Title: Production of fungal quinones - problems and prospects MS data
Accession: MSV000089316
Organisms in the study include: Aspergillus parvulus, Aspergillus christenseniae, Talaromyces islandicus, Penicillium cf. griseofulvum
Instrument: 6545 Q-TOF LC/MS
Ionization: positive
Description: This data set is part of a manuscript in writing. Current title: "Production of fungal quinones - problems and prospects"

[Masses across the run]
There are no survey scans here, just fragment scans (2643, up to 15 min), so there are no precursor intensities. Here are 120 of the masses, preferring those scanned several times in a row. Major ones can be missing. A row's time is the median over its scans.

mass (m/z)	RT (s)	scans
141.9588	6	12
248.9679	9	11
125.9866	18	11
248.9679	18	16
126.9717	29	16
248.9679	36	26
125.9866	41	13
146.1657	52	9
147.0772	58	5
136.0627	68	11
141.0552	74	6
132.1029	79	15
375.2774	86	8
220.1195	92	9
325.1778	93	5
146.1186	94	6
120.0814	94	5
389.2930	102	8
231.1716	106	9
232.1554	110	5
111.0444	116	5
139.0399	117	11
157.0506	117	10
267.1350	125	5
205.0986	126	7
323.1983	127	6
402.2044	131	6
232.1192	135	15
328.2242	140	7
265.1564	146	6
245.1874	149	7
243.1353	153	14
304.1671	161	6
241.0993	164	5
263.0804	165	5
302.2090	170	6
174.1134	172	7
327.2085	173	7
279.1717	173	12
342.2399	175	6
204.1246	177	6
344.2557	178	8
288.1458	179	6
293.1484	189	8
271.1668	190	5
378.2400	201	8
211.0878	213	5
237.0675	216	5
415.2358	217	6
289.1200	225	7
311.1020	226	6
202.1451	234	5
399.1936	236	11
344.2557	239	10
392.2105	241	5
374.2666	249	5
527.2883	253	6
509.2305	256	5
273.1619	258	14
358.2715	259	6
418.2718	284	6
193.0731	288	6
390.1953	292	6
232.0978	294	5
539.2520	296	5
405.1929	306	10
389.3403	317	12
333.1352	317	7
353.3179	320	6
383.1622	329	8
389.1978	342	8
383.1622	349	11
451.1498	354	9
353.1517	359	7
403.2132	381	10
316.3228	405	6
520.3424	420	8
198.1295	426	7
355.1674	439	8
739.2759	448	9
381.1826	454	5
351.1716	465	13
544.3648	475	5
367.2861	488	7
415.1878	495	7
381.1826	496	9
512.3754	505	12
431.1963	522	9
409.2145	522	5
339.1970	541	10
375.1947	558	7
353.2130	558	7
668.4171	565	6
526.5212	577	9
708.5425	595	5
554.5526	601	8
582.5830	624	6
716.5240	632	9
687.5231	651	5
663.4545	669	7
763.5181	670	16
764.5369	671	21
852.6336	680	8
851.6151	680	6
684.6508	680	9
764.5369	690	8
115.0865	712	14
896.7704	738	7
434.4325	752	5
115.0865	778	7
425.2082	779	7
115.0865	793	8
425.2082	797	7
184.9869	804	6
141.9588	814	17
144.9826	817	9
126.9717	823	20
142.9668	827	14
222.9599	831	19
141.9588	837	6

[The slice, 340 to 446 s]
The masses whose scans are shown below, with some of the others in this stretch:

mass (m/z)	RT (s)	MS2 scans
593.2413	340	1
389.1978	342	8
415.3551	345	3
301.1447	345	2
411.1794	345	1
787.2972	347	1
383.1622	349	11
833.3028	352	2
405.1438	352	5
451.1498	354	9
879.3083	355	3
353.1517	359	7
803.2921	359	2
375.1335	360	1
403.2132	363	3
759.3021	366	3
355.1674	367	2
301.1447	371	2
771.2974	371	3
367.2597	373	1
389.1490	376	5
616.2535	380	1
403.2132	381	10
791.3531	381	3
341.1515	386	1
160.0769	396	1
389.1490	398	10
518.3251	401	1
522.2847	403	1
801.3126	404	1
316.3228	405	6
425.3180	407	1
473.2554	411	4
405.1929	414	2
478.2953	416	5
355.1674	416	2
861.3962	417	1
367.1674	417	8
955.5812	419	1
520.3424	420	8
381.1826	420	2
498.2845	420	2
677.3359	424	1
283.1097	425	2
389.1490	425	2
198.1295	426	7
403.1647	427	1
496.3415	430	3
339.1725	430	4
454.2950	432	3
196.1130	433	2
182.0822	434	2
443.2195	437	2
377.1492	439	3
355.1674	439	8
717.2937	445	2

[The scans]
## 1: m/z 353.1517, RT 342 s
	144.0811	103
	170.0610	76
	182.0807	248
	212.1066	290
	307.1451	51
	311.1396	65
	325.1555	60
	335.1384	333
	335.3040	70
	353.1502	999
Likely formula C20H20N2O4 ([M+H]+, ion C20H21N2O4+). Estimated probability 0.91.
Candidates for C20H20N2O4 [M+H]+, with the chance of each:
  CC(=O)C1=C(O)C2C3C4C(=O)Nc5cccc(c54)CC3C(C)(C)N2C1=O (in silico): 0.13
  something else: 0.87
Peak formulas, by exact mass:
  m/z 353.1502 C20H21N2O4+ (precursor)
  m/z 335.1384 C20H19N2O3+
  m/z 325.1555 C19H21N2O3+
  m/z 311.1396 C18H19N2O3+
  m/z 307.1451 C19H19N2O2+
  m/z 212.1066 C14H14NO+
  m/z 182.0807 C9H12NO3+
  m/z 144.0811 C10H10N+

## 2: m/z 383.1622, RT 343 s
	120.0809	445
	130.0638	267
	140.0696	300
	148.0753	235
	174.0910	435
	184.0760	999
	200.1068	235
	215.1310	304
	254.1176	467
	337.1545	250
Neutral losses: CH2O2 to 337.1545, C5H7NO3 to 254.1176. Fragments with one fitting formula: 120.0809 C8H10N+.

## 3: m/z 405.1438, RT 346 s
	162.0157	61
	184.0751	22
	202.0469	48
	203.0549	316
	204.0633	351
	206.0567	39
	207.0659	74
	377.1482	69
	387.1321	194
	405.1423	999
Likely formula C21H22N2O5 ([M+Na]+, ion C21H22N2NaO5+). Another ion of the same compound would help confirm this. Estimated probability 0.88.
Peak formulas, by exact mass:
  m/z 405.1423 C21H22N2NaO5+ (precursor)
  m/z 387.1321 C21H20N2NaO4+
  m/z 377.1482 C20H22N2NaO4+
  m/z 207.0659 C11H11O4+
  m/z 206.0567 C12H9NNaO+
  m/z 204.0633 C9H11NNaO3+
  m/z 203.0549 C9H10NNaO3+•
  m/z 202.0469 C9H9NNaO3+
  m/z 184.0751 C12H10NO+
  m/z 162.0157 C6H5NNaO3+

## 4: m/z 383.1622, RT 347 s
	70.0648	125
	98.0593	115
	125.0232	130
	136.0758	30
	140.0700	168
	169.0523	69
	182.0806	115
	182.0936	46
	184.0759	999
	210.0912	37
Appears at about the same time as scan 3, and together they fit one molecule, C21H22N2O5, as [M+Na]+ there and [M+H]+ here. Going by this scan only: Tentative formulas, best first: C21H23N2O5+ 0.67. If right, neutral C21H22N2O5, [M+H]+. If C21H23N2O5+: peaks explained: 184.0759 C12H10NO+, 182.0806 C9H12NO3+, 140.0700 C7H10NO2+, 125.0232 C6H5O3+, 98.0593 C5H8NO+, 70.0648 C4H8N+.

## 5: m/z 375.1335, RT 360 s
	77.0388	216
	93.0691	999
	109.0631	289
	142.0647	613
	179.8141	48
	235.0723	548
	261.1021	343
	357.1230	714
This mass peaks at the same time as that of scan 1, and the two masses fit one molecule, C20H20N2O4, as [M+H]+ there and [M+Na]+ here. The ion is then C20H20N2NaO4+.
Peak formulas, by exact mass:
  m/z 261.1021 C17H13N2O+
  m/z 142.0647 C10H8N+
  m/z 109.0631 C5H10NaO+
  m/z 93.0691 C7H9+
  m/z 77.0388 C6H5+

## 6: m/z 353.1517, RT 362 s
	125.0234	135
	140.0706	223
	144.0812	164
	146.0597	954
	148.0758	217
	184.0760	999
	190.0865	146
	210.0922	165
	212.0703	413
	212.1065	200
Tentative formulas, best first: C20H21N2O4+ 0.51. If right, neutral C20H20N2O4, [M+H]+. If C20H21N2O4+: assigned product ions: 212.1065 C14H14NO+, 212.0703 C13H10NO2+, 210.0922 C14H12NO+, 190.0865 C11H12NO2+, 184.0760 C12H10NO+, 148.0758 C9H10NO+, 146.0597 C9H8NO+, 144.0812 C10H10N+, 140.0706 C7H10NO2+, 125.0234 C6H5O3+.

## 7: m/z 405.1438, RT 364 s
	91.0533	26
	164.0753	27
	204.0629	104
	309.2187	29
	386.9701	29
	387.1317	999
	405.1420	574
Likely formula C21H22N2O5 ([M+Na]+, ion C21H22N2NaO5+). Estimated probability 0.73.
Peak formulas, by exact mass:
  m/z 405.1420 C21H22N2NaO5+ (precursor)
  m/z 387.1317 C21H20N2NaO4+
  m/z 204.0629 C9H11NNaO3+

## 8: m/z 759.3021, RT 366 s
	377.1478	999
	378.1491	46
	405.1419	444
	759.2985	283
Tentative formulas, best first: C40H48NaO13+ 0.42; C37H47N2O15+ 0.17.

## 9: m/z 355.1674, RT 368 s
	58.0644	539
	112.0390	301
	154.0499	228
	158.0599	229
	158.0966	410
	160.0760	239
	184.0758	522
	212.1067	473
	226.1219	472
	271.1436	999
Neutral losses: C5H7NO3 to 226.1219. Tentative formulas, best first: C20H23N2O4+ 0.68. If right, neutral C20H22N2O4, [M+H]+. If C20H23N2O4+: fragments: 271.1436 C16H19N2O2+, 226.1219 C15H16NO+, 212.1067 C14H14NO+, 184.0758 C12H10NO+, 160.0760 C10H10NO+, 158.0966 C11H12N+, 158.0599 C10H8NO+, 154.0499 C7H8NO3+, 112.0390 C5H6NO2+, 58.0644 C3H8N+.

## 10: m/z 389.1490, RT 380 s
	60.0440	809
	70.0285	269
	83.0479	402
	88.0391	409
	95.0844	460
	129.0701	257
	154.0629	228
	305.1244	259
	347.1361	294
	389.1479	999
Likely formula C21H22N2O4 ([M+Na]+, ion C21H22N2NaO4+). Another ion of the same compound would help confirm this. Estimated probability 0.89.
Peak formulas, by exact mass:
  m/z 389.1479 C21H22N2NaO4+ (precursor)
  m/z 347.1361 C19H20N2NaO3+
  m/z 305.1244 C17H18N2NaO2+
  m/z 154.0629 C9H9NNa+
  m/z 129.0701 C10H9+
  m/z 95.0844 C7H11+
  m/z 88.0391 C3H6NO2+
  m/z 83.0479 C5H7O+
  m/z 70.0285 C3H4NO+
  m/z 60.0440 C2H6NO+

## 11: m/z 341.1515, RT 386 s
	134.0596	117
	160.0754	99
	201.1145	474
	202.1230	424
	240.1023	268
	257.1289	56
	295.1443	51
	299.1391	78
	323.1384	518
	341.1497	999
Likely formula C19H20N2O4 ([M+H]+, ion C19H21N2O4+). Estimated probability 0.97.
Candidates for C19H20N2O4 [M+H]+, with the chance of each:
  CC(=O)C1=C(O)C2C3C(=O)c4c(N)cccc4CC3C(C)(C)N2C1=O (in silico): 0.22
  something else: 0.78
Peak formulas, by exact mass:
  m/z 341.1497 C19H21N2O4+ (precursor)
  m/z 323.1384 C19H19N2O3+
  m/z 299.1391 C17H19N2O3+
  m/z 295.1443 C18H19N2O2+
  m/z 257.1289 C15H17N2O2+
  m/z 240.1023 C15H14NO2+
  m/z 202.1230 C13H16NO+
  m/z 201.1145 C13H15NO+•
  m/z 160.0754 C10H10NO+
  m/z 134.0596 C8H8NO+

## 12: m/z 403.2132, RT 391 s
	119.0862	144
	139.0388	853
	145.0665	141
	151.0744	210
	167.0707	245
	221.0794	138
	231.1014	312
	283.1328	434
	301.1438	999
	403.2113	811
Likely formula C23H30O6 ([M+H]+, ion C23H31O6+). Estimated probability 0.93. Class: Pyrans.
Peak formulas, by exact mass:
  m/z 403.2113 C23H31O6+ (precursor)
  m/z 301.1438 C18H21O4+
  m/z 283.1328 C18H19O3+
  m/z 231.1014 C14H15O3+
  m/z 221.0794 C12H13O4+
  m/z 167.0707 C9H11O3+
  m/z 151.0744 C9H11O2+
  m/z 139.0388 C7H7O3+
  m/z 119.0862 C9H11+

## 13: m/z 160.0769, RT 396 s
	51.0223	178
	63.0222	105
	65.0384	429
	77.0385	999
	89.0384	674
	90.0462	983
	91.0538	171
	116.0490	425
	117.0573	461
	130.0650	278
The ion is C10H10NO+. Estimated probability 1.00. Class: Quinolines and derivatives.
Peak formulas, by exact mass:
  m/z 130.0650 C9H8N+
  m/z 117.0573 C8H7N+•
  m/z 116.0490 C8H6N+
  m/z 91.0538 C7H7+
  m/z 90.0462 C7H6+•
  m/z 89.0384 C7H5+
  m/z 77.0385 C6H5+
  m/z 65.0384 C5H5+
  m/z 63.0222 C5H3+
  m/z 51.0223 C4H3+

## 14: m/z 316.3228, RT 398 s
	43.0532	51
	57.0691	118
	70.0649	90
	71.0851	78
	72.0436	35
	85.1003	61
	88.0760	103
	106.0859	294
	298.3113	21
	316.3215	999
The ion is C19H42NO2+. Estimated probability 1.00.
Peak formulas, by exact mass:
  m/z 316.3215 C19H42NO2+ (precursor)
  m/z 298.3113 C19H40NO+
  m/z 85.1003 C6H13+
  m/z 71.0851 C5H11+
  m/z 57.0691 C4H9+
  m/z 43.0532 C3H7+

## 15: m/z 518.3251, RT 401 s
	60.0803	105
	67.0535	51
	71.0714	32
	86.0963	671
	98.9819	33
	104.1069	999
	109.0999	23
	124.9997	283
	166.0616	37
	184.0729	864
lysophosphatidylcholine; LPC 18:3; C26H48NO7P; [M+H]+.
Peak formulas, by exact mass:
  m/z 184.0729 C5H15NO4P+
  m/z 124.9997 C2H6O4P+
  m/z 104.1069 C5H14NO+
  m/z 86.0963 C5H12N+
  m/z 67.0535 C5H7+
  m/z 60.0803 C3H10N+

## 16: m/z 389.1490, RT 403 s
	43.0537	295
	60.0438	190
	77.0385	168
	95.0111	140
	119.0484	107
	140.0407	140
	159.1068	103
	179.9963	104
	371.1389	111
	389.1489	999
Likely formula C21H22N2O4 ([M+Na]+, ion C21H22N2NaO4+). Another ion of the same compound would help confirm this. Estimated probability 0.90.
Peak formulas, by exact mass:
  m/z 389.1489 C21H22N2NaO4+ (precursor)
  m/z 119.0484 C8H7O+
  m/z 95.0111 C3H4NaO2+
  m/z 77.0385 C6H5+
  m/z 60.0438 C2H6NO+
  m/z 43.0537 C3H7+

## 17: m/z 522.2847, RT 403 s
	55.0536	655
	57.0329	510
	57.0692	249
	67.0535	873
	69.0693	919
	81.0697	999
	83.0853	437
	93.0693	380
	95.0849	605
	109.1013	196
Tentatively the lipid LPS 18:2 (C24H44NO9P, [M+H]+). Estimated probability 0.57.
Peak formulas, by exact mass:
  m/z 109.1013 C8H13+
  m/z 95.0849 C7H11+
  m/z 93.0693 C7H9+
  m/z 83.0853 C6H11+
  m/z 81.0697 C6H9+
  m/z 69.0693 C5H9+
  m/z 67.0535 C5H7+
  m/z 57.0692 C4H9+
  m/z 57.0329 C3H5O+
  m/z 55.0536 C4H7+

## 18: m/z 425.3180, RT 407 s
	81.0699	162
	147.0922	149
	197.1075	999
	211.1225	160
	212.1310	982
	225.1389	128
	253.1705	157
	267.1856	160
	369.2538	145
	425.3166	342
Likely formula C27H40N2O2 ([M+H]+, ion C27H41N2O2+). Estimated probability 0.77.
Peak formulas, by exact mass:
  m/z 425.3166 C27H41N2O2+ (precursor)
  m/z 369.2538 C23H33N2O2+
  m/z 267.1856 C18H23N2+
  m/z 253.1705 C17H21N2+
  m/z 225.1389 C15H17N2+
  m/z 212.1310 C14H16N2+•
  m/z 211.1225 C14H15N2+
  m/z 197.1075 C13H13N2+
  m/z 147.0922 C9H11N2+
  m/z 81.0699 C6H9+

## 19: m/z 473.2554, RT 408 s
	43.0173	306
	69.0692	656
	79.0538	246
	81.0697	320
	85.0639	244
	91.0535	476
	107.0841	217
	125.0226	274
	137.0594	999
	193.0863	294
Likely formula C27H36O7 ([M+H]+, ion C27H37O7+). Estimated probability 0.82.
Peak formulas, by exact mass:
  m/z 193.0863 C11H13O3+
  m/z 137.0594 C8H9O2+
  m/z 125.0226 C6H5O3+
  m/z 107.0841 C8H11+
  m/z 91.0535 C7H7+
  m/z 85.0639 C5H9O+
  m/z 81.0697 C6H9+
  m/z 79.0538 C6H7+
  m/z 69.0692 C5H9+
  m/z 43.0173 C2H3O+

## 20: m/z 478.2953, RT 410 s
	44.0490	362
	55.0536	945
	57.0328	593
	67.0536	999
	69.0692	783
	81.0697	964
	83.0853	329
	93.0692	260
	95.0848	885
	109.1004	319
Likely formula C23H44NO7P ([M+H]+, ion C23H45NO7P+). Estimated probability 0.89. Class: Glycerophospholipids.
Peak formulas, by exact mass:
  m/z 109.1004 C8H13+
  m/z 95.0848 C7H11+
  m/z 93.0692 C7H9+
  m/z 83.0853 C6H11+
  m/z 81.0697 C6H9+
  m/z 69.0692 C5H9+
  m/z 67.0536 C5H7+
  m/z 57.0328 C3H5O+
  m/z 55.0536 C4H7+
  m/z 44.0490 C2H6N+

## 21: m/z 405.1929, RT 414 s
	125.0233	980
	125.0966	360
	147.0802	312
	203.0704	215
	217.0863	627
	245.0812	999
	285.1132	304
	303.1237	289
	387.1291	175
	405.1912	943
The ion is C22H29O7+. Possibly formed in the source. Estimated probability 1.00.
Peak formulas, by exact mass:
  m/z 405.1912 C22H29O7+ (precursor)
  m/z 303.1237 C17H19O5+
  m/z 285.1132 C17H17O4+
  m/z 245.0812 C14H13O4+
  m/z 217.0863 C13H13O3+
  m/z 203.0704 C12H11O3+
  m/z 147.0802 C10H11O+
  m/z 125.0966 C8H13O+
  m/z 125.0233 C6H5O3+

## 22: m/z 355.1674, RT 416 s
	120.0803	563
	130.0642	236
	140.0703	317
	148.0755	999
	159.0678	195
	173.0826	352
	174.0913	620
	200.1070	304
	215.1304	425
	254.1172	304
Tentatively Asperorydine H, CNc1cccc2c1C(=O)C1C3C(O)=C(C(C)=O)C(=O)N3C(C)(C)C1C2 (C20H22N2O4, [M+H]+). Estimated probability 0.52.
Candidates for C20H22N2O4 [M+H]+, with the chance of each:
  Asperorydine H, CNc1cccc2c1C(=O)C1C3C(O)=C(C(C)=O)C(=O)N3C(C)(C)C1C2: 0.52
  something else: 0.48
Peak formulas, by exact mass:
  m/z 254.1172 C16H16NO2+
  m/z 215.1304 C14H17NO+•
  m/z 200.1070 C13H14NO+
  m/z 174.0913 C11H12NO+
  m/z 173.0826 C11H11NO+•
  m/z 159.0678 C10H9NO+•
  m/z 148.0755 C9H10NO+
  m/z 140.0703 C7H10NO2+
  m/z 130.0642 C9H8N+
  m/z 120.0803 C8H10N+

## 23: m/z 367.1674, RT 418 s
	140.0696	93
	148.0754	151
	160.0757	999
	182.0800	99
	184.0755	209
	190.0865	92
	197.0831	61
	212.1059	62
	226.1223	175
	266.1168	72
Likely formula C21H22N2O4 ([M+H]+, ion C21H23N2O4+). Estimated probability 0.94.
Candidates for C21H22N2O4 [M+H]+, with the chance of each:
  Speradine a, CC(=O)C1=C(O)C2C3C4C(=O)N(C)c5cccc(c54)CC3C(C)(C)N2C1=O: 0.42
  something else: 0.58
Peak formulas, by exact mass:
  m/z 266.1168 C17H16NO2+
  m/z 226.1223 C15H16NO+
  m/z 212.1059 C14H14NO+
  m/z 190.0865 C11H12NO2+
  m/z 184.0755 C12H10NO+
  m/z 182.0800 C9H12NO3+
  m/z 160.0757 C10H10NO+
  m/z 148.0754 C9H10NO+
  m/z 140.0696 C7H10NO2+

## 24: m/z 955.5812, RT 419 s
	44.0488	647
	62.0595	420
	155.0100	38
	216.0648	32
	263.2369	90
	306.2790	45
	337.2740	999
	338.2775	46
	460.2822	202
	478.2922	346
Appears at about the same time as scan 20, and the two masses fit one molecule, C23H44NO7P, as [M+H]+ there and [2M+H]+ here. Likely the lipid LPE 18:2 (C23H44NO7P, [2M+H]+). Another ion of the same compound would help confirm this. Estimated probability 0.71.
Peak formulas, by exact mass:
  m/z 306.2790 C20H36NO+
  m/z 263.2369 C18H31O+
  m/z 62.0595 C2H8NO+
  m/z 44.0488 C2H6N+

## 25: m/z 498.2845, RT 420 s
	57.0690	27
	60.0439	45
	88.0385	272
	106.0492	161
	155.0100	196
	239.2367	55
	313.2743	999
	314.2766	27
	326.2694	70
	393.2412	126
Tentatively the lipid LPS 16:0 (C22H44NO9P, [M+H]+). Estimated probability 0.54.
Peak formulas, by exact mass:
  m/z 393.2412 C19H38O6P+
  m/z 326.2694 C19H36NO3+
  m/z 313.2743 C19H37O3+
  m/z 239.2367 C16H31O+
  m/z 155.0100 C3H8O5P+
  m/z 106.0492 C3H8NO3+
  m/z 88.0385 C3H6NO2+
  m/z 60.0439 C2H6NO+

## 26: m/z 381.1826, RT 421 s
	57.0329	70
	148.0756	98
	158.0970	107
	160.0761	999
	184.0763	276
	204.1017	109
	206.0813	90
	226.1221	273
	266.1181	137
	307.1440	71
Likely formula C22H24N2O4 ([M+H]+, ion C22H25N2O4+). Estimated probability 0.95.
Peak formulas, by exact mass:
  m/z 307.1440 C19H19N2O2+
  m/z 266.1181 C17H16NO2+
  m/z 226.1221 C15H16NO+
  m/z 206.0813 C11H12NO3+
  m/z 204.1017 C12H14NO2+
  m/z 184.0763 C12H10NO+
  m/z 160.0761 C10H10NO+
  m/z 158.0970 C11H12N+
  m/z 148.0756 C9H10NO+
  m/z 57.0329 C3H5O+

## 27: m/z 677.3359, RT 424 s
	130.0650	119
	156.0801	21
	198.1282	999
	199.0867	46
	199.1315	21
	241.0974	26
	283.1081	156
Best ion formula, uncertain: C40H45N4O6+. Another ion of the same compound would help confirm this. Estimated probability 0.70.
Peak formulas, by exact mass:
  m/z 283.1081 C16H15N2O3+
  m/z 199.0867 C12H11N2O+
  m/z 198.1282 C14H16N+
  m/z 130.0650 C9H8N+

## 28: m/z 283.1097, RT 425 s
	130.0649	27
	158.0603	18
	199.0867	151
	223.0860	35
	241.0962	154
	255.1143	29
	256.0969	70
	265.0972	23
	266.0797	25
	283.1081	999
The ion is C16H15N2O3+. Estimated probability 1.00.
Peak formulas, by exact mass:
  m/z 283.1081 C16H15N2O3+ (precursor)
  m/z 266.0797 C16H12NO3+
  m/z 265.0972 C16H13N2O2+
  m/z 256.0969 C15H14NO3+
  m/z 241.0962 C14H13N2O2+
  m/z 223.0860 C14H11N2O+
  m/z 199.0867 C12H11N2O+
  m/z 158.0603 C10H8NO+
  m/z 130.0649 C9H8N+

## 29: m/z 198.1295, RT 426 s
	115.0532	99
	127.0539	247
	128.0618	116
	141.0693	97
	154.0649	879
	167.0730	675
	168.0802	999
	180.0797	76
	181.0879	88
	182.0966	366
The ion is C14H16N+. Estimated probability 0.94.
Peak formulas, by exact mass:
  m/z 182.0966 C13H12N+
  m/z 168.0802 C12H10N+
  m/z 154.0649 C11H8N+
  m/z 141.0693 C11H9+
  m/z 128.0618 C10H8+•
  m/z 127.0539 C10H7+
  m/z 115.0532 C9H7+

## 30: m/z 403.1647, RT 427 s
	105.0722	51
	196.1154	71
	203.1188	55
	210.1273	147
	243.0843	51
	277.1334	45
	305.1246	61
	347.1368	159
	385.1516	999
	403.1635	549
Best ion formula, uncertain: C22H24N2NaO4+. Another ion of the same compound would help confirm this. Estimated probability 0.63.
Peak formulas, by exact mass:
  m/z 403.1635 C22H24N2NaO4+ (precursor)
  m/z 385.1516 C22H22N2NaO3+
  m/z 305.1246 C17H18N2NaO2+
  m/z 277.1334 C18H17N2O+
  m/z 210.1273 C15H16N+
  m/z 203.1188 C12H15N2O+

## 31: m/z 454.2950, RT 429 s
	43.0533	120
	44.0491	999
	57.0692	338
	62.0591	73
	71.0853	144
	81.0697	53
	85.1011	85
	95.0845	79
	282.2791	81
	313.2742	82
Tentatively the lipid LPE 16:0 (C21H44NO7P, [M+H]+). Estimated probability 0.61.
Peak formulas, by exact mass:
  m/z 313.2742 C19H37O3+
  m/z 282.2791 C18H36NO+
  m/z 95.0845 C7H11+
  m/z 85.1011 C6H13+
  m/z 81.0697 C6H9+
  m/z 71.0853 C5H11+
  m/z 62.0591 C2H8NO+
  m/z 57.0692 C4H9+
  m/z 44.0491 C2H6N+
  m/z 43.0533 C3H7+

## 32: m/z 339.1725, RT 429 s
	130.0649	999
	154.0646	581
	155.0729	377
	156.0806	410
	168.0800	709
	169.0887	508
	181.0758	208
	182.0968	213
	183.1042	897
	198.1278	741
Likely formula C20H22N2O3 ([M+H]+, ion C20H23N2O3+). Estimated probability 0.99.
Peak formulas, by exact mass:
  m/z 198.1278 C14H16N+
  m/z 183.1042 C13H13N+•
  m/z 182.0968 C13H12N+
  m/z 181.0758 C12H9N2+
  m/z 169.0887 C12H11N+•
  m/z 168.0800 C12H10N+
  m/z 156.0806 C11H10N+
  m/z 155.0729 C11H9N+•
  m/z 154.0646 C11H8N+
  m/z 130.0649 C9H8N+

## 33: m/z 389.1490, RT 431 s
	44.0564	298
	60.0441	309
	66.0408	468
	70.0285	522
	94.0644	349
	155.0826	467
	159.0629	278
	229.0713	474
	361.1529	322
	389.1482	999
Likely formula C21H22N2O4 ([M+Na]+, ion C21H22N2NaO4+). Another ion of the same compound would help confirm this. Estimated probability 0.90.
Peak formulas, by exact mass:
  m/z 389.1482 C21H22N2NaO4+ (precursor)
  m/z 361.1529 C20H22N2NaO3+
  m/z 229.0713 C14H10N2Na+
  m/z 159.0629 C5H12NaO4+
  m/z 94.0644 C6H8N+
  m/z 70.0285 C3H4NO+
  m/z 60.0441 C2H6NO+

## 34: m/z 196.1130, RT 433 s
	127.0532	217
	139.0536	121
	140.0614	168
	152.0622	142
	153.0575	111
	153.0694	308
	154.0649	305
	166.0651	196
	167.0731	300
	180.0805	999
The ion is C14H14N+. Estimated probability 0.98.
Peak formulas, by exact mass:
  m/z 180.0805 C13H10N+
  m/z 167.0731 C12H9N+•
  m/z 166.0651 C12H8N+
  m/z 154.0649 C11H8N+
  m/z 153.0694 C12H9+
  m/z 153.0575 C11H7N+•
  m/z 152.0622 C12H8+•
  m/z 140.0614 C11H8+•
  m/z 139.0536 C11H7+
  m/z 127.0532 C10H7+

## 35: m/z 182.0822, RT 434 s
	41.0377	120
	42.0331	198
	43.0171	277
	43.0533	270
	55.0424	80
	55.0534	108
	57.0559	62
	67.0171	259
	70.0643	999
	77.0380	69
Likely formula C9H11NO3 ([M+H]+, ion C9H12NO3+). Estimated probability 0.92.
Candidates for C9H11NO3 [M+H]+, with the chance of each:
  3-(dimethylaminomethylidene)-6-methylpyran-2,4-dione, CC1=CC(=O)C(=CN(C)C)C(=O)O1: 0.30
  something else: 0.70
Peak formulas, by exact mass:
  m/z 77.0380 C6H5+
  m/z 70.0643 C4H8N+
  m/z 67.0171 C4H3O+
  m/z 55.0534 C4H7+
  m/z 43.0533 C3H7+
  m/z 43.0171 C2H3O+
  m/z 42.0331 C2H4N+
  m/z 41.0377 C3H5+

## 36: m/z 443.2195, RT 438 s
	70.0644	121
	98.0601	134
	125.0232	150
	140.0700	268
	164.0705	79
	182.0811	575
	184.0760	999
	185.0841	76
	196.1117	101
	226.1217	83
Fragments with one fitting formula: 70.0644 C4H8N+. Tentative formulas, best first: C24H31N2O6+ 0.20.

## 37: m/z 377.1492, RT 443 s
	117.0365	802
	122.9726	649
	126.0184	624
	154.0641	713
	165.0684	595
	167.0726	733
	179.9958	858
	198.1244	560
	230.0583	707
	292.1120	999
Best ion formula, uncertain: C20H22N2NaO4+. Another ion of the same compound would help confirm this. Estimated probability 0.78.
Peak formulas, by exact mass:
  m/z 230.0583 C14H9NNaO+
  m/z 198.1244 C12H17NNa+
  m/z 167.0726 C12H9N+•
  m/z 165.0684 C13H9+
  m/z 154.0641 C11H8N+
  m/z 126.0184 C5H4NO3+

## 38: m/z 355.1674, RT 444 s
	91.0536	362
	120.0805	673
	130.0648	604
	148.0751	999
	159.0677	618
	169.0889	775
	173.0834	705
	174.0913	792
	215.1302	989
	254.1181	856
Tentatively Asperorydine H, CNc1cccc2c1C(=O)C1C3C(O)=C(C(C)=O)C(=O)N3C(C)(C)C1C2 (C20H22N2O4, [M+H]+). Estimated probability 0.54.
Candidates for C20H22N2O4 [M+H]+, with the chance of each:
  Asperorydine H, CNc1cccc2c1C(=O)C1C3C(O)=C(C(C)=O)C(=O)N3C(C)(C)C1C2: 0.54
  something else: 0.46
Peak formulas, by exact mass:
  m/z 254.1181 C16H16NO2+
  m/z 215.1302 C14H17NO+•
  m/z 174.0913 C11H12NO+
  m/z 173.0834 C11H11NO+•
  m/z 169.0889 C12H11N+•
  m/z 159.0677 C10H9NO+•
  m/z 148.0751 C9H10NO+
  m/z 130.0648 C9H8N+
  m/z 120.0805 C8H10N+
  m/z 91.0536 C7H7+

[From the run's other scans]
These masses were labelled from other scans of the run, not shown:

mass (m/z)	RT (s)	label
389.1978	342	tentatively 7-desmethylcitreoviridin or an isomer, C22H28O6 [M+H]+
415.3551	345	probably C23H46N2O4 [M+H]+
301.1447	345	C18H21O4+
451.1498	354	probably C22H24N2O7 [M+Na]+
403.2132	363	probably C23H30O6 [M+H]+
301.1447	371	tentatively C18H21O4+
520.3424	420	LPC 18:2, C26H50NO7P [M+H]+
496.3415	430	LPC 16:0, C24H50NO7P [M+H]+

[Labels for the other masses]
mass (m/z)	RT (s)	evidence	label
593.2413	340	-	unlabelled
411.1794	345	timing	probably [M+Na]+ of the molecule that gives 389.1978 (tentatively 7-desmethylcitreoviridin or an isomer)
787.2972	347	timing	probably [2M+Na]+ of the molecule that gives 405.1438 (C21H22N2O5)
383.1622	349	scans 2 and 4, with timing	probably [M+H]+ of the molecule that gives 405.1438 (C21H22N2O5)
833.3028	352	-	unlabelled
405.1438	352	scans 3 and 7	probably C21H22N2O5 [M+Na]+
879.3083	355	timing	probably [2M+Na]+ of the molecule that gives 451.1498 (C22H24N2O7)
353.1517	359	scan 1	probably C20H20N2O4 [M+H]+
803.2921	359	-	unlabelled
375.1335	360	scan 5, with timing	probably [M+Na]+ of the molecule that gives 353.1517 (C20H20N2O4)
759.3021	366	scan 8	unlabelled
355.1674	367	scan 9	unlabelled
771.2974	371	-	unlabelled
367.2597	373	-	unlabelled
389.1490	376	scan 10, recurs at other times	probably C21H22N2O4 [M+Na]+ (perhaps background, or a peak's tail)
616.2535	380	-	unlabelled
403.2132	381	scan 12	probably C23H30O6 [M+H]+
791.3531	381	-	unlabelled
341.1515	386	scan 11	probably C19H20N2O4 [M+H]+
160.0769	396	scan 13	C10H10NO+
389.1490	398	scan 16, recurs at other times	probably C21H22N2O4 [M+Na]+ (perhaps background, or a peak's tail)
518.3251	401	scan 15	LPC 18:3, C26H48NO7P [M+H]+
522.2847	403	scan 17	tentatively LPS 18:2, C24H44NO9P [M+H]+
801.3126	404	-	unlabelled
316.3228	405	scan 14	C19H42NO2+
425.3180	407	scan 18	probably C27H40N2O2 [M+H]+
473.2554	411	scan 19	probably C27H36O7 [M+H]+
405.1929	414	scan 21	C22H29O7+
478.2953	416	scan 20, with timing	probably [M+H]+ of the molecule that gives 955.5812 (likely LPE 18:2)
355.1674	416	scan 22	tentatively Asperorydine H, C20H22N2O4 [M+H]+
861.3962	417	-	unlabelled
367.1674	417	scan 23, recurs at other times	probably C21H22N2O4 [M+H]+ (perhaps background, or a peak's tail)
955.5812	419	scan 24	likely LPE 18:2, C23H44NO7P [2M+H]+
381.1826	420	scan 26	probably C22H24N2O4 [M+H]+
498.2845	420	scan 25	tentatively LPS 16:0, C22H44NO9P [M+H]+
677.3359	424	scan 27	tentatively C40H45N4O6+
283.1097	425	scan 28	C16H15N2O3+
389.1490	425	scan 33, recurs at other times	probably C21H22N2O4 [M+Na]+ (perhaps background, or a peak's tail)
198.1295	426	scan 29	C14H16N+
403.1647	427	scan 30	tentatively C22H24N2NaO4+
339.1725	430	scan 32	probably C20H22N2O3 [M+H]+
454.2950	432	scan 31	tentatively LPE 16:0, C21H44NO7P [M+H]+
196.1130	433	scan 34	C14H14N+
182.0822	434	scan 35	probably C9H11NO3 [M+H]+
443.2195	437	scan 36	unlabelled
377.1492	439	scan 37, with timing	probably [M+Na]+ of the molecule that gives 355.1674 (tentatively Asperorydine H)
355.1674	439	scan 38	tentatively Asperorydine H, C20H22N2O4 [M+H]+
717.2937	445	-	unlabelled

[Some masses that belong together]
- At 342 s, 2 masses probably come from one molecule, tentatively 7-desmethylcitreoviridin or an isomer (C22H28O6): 389.1978 [M+H]+ and 411.1794 [M+Na]+.
- At 352 s, 3 masses probably come from one molecule, C21H22N2O5: 405.1438 [M+Na]+, 383.1622 [M+H]+ and 787.2972 [2M+Na]+.
- At 354 s, 2 masses probably come from one molecule, C22H24N2O7: 451.1498 [M+Na]+ and 879.3083 [2M+Na]+.
- At 359 s, 2 masses probably come from one molecule, C20H20N2O4: 353.1517 [M+H]+ and 375.1335 [M+Na]+.
- At 419 s, 2 masses probably come from one molecule, likely LPE 18:2 (C23H44NO7P): 955.5812 [2M+H]+ and 478.2953 [M+H]+.
- At 439 s, 2 masses probably come from one molecule, tentatively Asperorydine H (C20H22N2O4): 355.1674 [M+H]+ and 377.1492 [M+Na]+.